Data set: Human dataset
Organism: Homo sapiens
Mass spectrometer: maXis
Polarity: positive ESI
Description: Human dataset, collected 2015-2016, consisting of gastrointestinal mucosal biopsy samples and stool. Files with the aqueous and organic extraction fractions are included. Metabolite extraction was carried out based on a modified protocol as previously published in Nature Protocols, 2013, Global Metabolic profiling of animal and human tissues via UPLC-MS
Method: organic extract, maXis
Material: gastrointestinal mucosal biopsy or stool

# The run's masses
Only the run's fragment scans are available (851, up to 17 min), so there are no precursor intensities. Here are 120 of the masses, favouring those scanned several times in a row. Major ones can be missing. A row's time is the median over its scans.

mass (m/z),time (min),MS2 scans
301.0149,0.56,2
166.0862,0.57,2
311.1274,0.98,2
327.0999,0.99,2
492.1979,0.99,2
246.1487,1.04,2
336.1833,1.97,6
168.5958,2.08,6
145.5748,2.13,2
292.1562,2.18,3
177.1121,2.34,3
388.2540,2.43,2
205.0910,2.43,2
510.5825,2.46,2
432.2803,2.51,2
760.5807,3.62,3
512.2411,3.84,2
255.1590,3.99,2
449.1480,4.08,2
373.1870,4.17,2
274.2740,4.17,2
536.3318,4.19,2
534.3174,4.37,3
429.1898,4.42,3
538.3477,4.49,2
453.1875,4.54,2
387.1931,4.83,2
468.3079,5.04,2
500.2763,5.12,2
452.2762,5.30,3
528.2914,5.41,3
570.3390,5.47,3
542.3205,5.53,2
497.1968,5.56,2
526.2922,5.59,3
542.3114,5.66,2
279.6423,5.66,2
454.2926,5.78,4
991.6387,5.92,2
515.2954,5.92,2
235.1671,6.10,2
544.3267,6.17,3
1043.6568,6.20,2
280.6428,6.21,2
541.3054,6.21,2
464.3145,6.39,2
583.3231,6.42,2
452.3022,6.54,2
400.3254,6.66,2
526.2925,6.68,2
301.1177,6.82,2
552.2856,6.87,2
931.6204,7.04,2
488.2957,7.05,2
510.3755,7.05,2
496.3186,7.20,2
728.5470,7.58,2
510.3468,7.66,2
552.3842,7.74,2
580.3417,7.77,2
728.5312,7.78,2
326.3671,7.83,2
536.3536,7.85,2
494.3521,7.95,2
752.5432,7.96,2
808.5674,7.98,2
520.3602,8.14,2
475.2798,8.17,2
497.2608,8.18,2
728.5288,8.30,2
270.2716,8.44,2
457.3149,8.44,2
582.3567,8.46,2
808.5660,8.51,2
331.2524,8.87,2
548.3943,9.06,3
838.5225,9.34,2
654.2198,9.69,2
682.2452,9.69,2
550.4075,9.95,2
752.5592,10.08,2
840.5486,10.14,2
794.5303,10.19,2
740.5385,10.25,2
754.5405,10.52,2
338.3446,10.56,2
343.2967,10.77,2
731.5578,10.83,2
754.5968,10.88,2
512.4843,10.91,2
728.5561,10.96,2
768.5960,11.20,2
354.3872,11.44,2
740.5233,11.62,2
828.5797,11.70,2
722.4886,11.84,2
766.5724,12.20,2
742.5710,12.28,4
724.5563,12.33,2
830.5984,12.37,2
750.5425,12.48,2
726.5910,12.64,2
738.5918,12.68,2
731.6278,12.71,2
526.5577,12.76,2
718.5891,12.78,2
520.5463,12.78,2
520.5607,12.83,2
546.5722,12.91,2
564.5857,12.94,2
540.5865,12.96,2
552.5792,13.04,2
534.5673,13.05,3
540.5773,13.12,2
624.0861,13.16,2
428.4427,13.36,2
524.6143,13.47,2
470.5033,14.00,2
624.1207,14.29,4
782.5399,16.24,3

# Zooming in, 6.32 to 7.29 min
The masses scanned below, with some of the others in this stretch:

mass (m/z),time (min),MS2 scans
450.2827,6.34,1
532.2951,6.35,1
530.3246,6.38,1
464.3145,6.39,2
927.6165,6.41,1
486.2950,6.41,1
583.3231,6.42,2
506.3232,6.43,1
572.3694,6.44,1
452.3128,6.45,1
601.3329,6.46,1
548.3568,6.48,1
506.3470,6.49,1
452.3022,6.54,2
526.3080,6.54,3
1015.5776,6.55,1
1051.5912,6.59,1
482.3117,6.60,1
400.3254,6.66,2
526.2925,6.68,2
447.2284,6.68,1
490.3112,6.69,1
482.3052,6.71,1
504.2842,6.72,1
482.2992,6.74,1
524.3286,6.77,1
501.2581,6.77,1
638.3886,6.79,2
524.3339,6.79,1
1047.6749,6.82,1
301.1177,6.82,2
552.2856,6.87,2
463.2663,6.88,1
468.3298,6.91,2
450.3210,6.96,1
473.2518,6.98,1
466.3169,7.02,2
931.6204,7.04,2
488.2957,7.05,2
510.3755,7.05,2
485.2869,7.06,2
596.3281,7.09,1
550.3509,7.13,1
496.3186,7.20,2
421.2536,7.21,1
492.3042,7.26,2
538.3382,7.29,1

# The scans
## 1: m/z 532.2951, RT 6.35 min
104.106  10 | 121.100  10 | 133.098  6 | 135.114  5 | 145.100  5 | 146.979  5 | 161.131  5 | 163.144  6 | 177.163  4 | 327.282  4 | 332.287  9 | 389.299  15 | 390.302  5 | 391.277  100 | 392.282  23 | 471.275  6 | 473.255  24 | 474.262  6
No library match. No formula scored well. Precursor loses C2H8NO4P to 391.277. Fragments with one fitting formula: 104.106 C5H14NO+.

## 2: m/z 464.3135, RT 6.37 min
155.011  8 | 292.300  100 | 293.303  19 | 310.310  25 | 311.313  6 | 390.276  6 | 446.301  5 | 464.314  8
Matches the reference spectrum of LPE O-18:2: C23H46NO6P, ion [M+H]+. Belongs to ether lysophosphatidylethanolamine.
Peak formulas, by exact mass: 464.314 C23H47NO6P+ (precursor); 446.301 C23H45NO5P+ loss of H2O; 390.276 C20H41NO4P+ loss of C3H6O2; 310.310 C20H40NO+; 292.300 C20H38N+; 155.011 C3H8O5P+

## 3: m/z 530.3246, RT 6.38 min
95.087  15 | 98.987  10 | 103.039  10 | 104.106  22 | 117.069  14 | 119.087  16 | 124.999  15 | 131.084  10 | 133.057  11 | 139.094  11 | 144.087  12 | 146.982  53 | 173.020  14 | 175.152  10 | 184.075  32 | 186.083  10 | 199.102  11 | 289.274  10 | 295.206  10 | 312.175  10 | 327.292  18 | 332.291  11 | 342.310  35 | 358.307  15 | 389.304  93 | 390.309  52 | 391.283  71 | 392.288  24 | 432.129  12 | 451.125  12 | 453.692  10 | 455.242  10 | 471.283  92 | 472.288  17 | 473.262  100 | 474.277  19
Tentative composition C27H49NO7P+.
Peak formulas, by exact mass: 473.262 C24H42O7P+ loss of C3H7N; 471.283 C25H44O6P+ loss of C2H5NO; 391.283 C24H39O4+; 389.304 C25H41O3+; 312.175 C16H27NO3P+; 289.274 C17H37O3+; 173.020 C3H10O6P+; 131.084 C10H11+; 124.999 C2H6O4P+; 117.069 C9H9+; 104.106 C5H14NO+; 103.039 C4H7O3+

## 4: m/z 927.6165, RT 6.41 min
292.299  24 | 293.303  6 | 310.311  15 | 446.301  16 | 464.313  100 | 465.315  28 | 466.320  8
Comes out with scan 2, and the two masses fit one molecule, C23H46NO6P, as [M+H]+ there and [2M+H]+ here. The ion is then C46H93N2O12P2+.
Peak formulas, by exact mass: 310.311 C20H40NO+; 292.299 C20H38N+

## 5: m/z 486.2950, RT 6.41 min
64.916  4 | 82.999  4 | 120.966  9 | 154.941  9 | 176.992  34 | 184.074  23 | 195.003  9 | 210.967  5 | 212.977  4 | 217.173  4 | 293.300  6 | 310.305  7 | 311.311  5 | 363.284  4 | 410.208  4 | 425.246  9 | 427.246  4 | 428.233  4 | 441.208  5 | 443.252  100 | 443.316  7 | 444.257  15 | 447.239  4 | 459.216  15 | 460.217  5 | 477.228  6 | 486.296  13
Comes out with scan 2, and together they fit one molecule, C23H46NO6P, as [M+H]+ there and [M+Na]+ here. Tentatively the lipid LPE O-18:2 (C23H46NO6P, [M+Na]+).
Peak formulas, by exact mass: 486.296 C23H46NNaO6P+ (precursor); 443.252 C21H41NaO6P+ loss of C2H5N; 425.246 C21H39NaO5P+ loss of C2H7NO; 363.284 C21H40NaO3+; 176.992 C3H7NaO5P+

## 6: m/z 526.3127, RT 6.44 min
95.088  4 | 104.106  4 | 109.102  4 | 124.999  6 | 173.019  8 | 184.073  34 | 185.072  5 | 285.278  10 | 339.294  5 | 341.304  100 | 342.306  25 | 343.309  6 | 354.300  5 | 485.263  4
Probably LPS 18:0, C24H48NO9P, as [M+H]+.
Peak formulas, by exact mass: 354.300 C21H40NO3+; 341.304 C21H41O3+; 285.278 C18H37O2+; 173.019 C3H10O6P+; 124.999 C2H6O4P+; 109.102 C8H13+; 104.106 C5H14NO+

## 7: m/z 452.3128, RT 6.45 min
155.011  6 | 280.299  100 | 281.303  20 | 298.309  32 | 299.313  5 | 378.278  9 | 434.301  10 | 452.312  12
Tentatively the lipid LPE O-17:1 (C22H46NO6P, [M+H]+).
Peak formulas, by exact mass: 452.312 C22H47NO6P+ (precursor); 434.301 C22H45NO5P+ loss of H2O; 378.278 C19H41NO4P+ loss of C3H6O2; 298.309 C19H40NO+; 280.299 C19H38N+; 155.011 C3H8O5P+

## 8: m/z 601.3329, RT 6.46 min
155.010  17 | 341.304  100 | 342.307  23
Tentatively the lipid LPI 18:0 (C27H53O12P, [M+H]+).
Peak formulas, by exact mass: 341.304 C21H41O3+; 155.010 C3H8O5P+

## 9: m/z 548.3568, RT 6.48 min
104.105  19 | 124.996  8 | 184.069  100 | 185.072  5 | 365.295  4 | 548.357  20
Tentative composition C26H54NNaO7P+. What was isolated is the M+2 isotope of that ion.

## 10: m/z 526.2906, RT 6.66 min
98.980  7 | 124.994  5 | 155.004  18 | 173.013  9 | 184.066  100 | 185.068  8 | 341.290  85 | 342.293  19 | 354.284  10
Tentatively the lipid LPE 22:6 (C27H44NO7P, [M+H]+). This scan alone may not settle the call.

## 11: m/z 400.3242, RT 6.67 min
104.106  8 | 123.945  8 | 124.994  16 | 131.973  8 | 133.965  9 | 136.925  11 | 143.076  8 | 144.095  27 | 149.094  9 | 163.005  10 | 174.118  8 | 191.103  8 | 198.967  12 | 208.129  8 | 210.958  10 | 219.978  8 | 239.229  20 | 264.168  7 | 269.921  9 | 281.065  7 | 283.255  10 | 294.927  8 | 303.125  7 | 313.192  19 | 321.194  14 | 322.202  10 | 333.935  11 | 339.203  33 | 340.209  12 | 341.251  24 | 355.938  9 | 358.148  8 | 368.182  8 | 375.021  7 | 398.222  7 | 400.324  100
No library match. No formula scored well. Precursor loses C3H9N to 341.251. Fragments with one fitting formula: 104.106 C5H14NO+.

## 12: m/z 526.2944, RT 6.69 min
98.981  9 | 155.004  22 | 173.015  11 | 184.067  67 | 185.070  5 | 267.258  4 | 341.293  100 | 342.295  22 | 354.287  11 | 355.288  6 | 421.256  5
Probably LPE 22:6, C27H44NO7P, as [M+H]+. This scan alone may not settle the call.

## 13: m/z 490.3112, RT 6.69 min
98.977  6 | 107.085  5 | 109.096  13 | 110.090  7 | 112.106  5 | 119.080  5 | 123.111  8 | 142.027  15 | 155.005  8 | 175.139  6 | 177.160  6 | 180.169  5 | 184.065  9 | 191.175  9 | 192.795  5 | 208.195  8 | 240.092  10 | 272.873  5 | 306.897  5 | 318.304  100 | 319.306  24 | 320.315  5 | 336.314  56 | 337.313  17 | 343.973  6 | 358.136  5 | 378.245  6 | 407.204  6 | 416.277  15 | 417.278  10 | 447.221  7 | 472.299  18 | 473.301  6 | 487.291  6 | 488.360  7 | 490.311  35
Tentative composition C26H45NNaO6+. This ion alone may not settle the call.

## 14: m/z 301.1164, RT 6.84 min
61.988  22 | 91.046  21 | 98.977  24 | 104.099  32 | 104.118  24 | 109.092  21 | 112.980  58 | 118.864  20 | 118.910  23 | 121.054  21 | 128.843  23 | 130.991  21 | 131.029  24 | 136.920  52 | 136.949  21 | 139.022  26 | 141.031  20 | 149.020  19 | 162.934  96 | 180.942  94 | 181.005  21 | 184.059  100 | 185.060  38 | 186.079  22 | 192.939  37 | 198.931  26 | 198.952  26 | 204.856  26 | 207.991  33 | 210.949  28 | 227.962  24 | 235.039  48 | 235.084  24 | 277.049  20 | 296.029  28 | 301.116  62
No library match. No formula scored well. Precursor loses C6H12O6 to 121.054. Fragments with one fitting formula: 104.118 C4H14N3+.

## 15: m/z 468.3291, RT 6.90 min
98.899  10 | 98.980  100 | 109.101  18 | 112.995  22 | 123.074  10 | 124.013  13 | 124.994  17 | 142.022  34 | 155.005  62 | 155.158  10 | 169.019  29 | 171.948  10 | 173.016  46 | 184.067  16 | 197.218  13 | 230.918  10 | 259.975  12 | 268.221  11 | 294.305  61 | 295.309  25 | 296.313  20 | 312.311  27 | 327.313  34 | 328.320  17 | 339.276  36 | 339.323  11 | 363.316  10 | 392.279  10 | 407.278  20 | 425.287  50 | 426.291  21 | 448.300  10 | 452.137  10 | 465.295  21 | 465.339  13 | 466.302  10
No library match. No formula scored well. Precursor loses C2H8NO4P to 327.313. Fragments with one fitting formula: 109.101 C8H13+.

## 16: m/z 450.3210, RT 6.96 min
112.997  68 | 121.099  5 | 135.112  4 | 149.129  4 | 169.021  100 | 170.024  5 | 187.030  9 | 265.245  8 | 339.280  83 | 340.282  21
Composition C26H44NO5+; not identified further. This scan alone may not settle the call. Some main peaks are unassigned, so the spectrum may be mixed.

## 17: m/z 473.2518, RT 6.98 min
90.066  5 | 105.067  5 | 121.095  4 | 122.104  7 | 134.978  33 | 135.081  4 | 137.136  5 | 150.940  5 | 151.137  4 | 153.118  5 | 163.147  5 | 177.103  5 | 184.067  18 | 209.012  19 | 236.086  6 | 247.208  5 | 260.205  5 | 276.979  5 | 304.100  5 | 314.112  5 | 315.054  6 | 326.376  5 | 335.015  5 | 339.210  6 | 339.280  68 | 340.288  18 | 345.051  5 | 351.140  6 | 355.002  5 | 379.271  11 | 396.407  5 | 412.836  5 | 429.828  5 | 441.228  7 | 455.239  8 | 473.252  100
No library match. No formula scored well. Precursor loses H2O to 455.239, CH4O to 441.228. Fragments with one fitting formula: 135.081 C9H11O+.

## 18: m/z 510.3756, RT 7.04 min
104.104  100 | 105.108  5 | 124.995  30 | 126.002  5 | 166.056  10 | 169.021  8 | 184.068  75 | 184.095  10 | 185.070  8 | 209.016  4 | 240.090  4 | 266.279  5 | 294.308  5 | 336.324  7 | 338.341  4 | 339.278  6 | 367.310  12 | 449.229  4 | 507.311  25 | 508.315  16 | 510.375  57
Tentative composition C26H57NO4PS+. Some main peaks are unassigned, so the spectrum may be mixed.

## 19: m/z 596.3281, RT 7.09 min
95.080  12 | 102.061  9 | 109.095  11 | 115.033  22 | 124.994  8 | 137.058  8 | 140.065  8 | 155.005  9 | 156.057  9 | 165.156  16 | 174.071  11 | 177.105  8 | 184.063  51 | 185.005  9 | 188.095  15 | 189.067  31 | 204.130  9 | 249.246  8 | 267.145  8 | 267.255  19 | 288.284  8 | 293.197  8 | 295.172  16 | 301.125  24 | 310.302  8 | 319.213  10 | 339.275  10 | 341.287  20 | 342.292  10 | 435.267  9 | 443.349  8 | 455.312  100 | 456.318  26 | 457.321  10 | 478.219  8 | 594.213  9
Tentative composition C31H51NO8P+. This scan alone may not settle the call.

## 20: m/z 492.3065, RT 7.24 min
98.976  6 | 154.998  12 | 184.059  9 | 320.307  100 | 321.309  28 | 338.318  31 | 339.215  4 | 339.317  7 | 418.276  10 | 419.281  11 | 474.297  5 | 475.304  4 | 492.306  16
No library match. Formula candidates: C24H47NO7P+ 0.79. If right, neutral C24H46NO7P, [M+H]+.

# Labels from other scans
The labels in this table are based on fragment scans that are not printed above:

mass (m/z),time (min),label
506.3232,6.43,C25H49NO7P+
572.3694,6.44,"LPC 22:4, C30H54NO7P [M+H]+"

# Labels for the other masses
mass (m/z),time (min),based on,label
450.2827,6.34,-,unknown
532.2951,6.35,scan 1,unknown
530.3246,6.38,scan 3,tentatively C27H49NO7P+
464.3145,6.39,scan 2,"putatively LPE O-18:2, C23H46NO6P [M+H]+"
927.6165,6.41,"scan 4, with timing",probably [2M+H]+ of the molecule that gives 464.3145 (putatively LPE O-18:2)
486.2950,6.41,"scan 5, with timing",probably [M+Na]+ of the molecule that gives 464.3145 (putatively LPE O-18:2)
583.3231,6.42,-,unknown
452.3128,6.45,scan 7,"tentatively LPE O-17:1, C22H46NO6P [M+H]+"
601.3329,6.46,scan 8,"tentatively LPI 18:0, C27H53O12P [M+H]+"
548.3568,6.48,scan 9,perhaps an isotope peak of C26H54NNaO7P+
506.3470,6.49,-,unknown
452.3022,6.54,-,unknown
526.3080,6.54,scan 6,"likely LPS 18:0, C24H48NO9P [M+H]+"
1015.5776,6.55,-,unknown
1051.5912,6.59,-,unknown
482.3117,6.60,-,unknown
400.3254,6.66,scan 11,unknown
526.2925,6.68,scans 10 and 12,"likely LPE 22:6, C27H44NO7P [M+H]+"
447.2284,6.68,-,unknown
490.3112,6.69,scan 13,tentatively C26H45NNaO6+
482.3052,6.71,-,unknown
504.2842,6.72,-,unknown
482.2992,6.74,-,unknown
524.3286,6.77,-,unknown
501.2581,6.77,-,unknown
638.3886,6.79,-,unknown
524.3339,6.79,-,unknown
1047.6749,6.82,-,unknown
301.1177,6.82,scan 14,unknown
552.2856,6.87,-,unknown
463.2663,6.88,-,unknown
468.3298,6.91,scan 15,unknown
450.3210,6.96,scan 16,probably C26H44NO5+ (the spectrum may be mixed)
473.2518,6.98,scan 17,unknown
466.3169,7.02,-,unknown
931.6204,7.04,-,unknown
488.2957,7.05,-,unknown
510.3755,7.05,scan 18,tentatively C26H57NO4PS+ (the spectrum may be mixed)
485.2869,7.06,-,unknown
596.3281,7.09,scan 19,tentatively C31H51NO8P+
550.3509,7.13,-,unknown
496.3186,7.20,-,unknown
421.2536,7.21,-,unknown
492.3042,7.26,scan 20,unknown
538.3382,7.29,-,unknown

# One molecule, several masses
- At 6.39 min, 3 masses probably come from one molecule, putatively LPE O-18:2 (C23H46NO6P): 464.3145 [M+H]+, 486.2950 [M+Na]+ and 927.6165 [2M+H]+.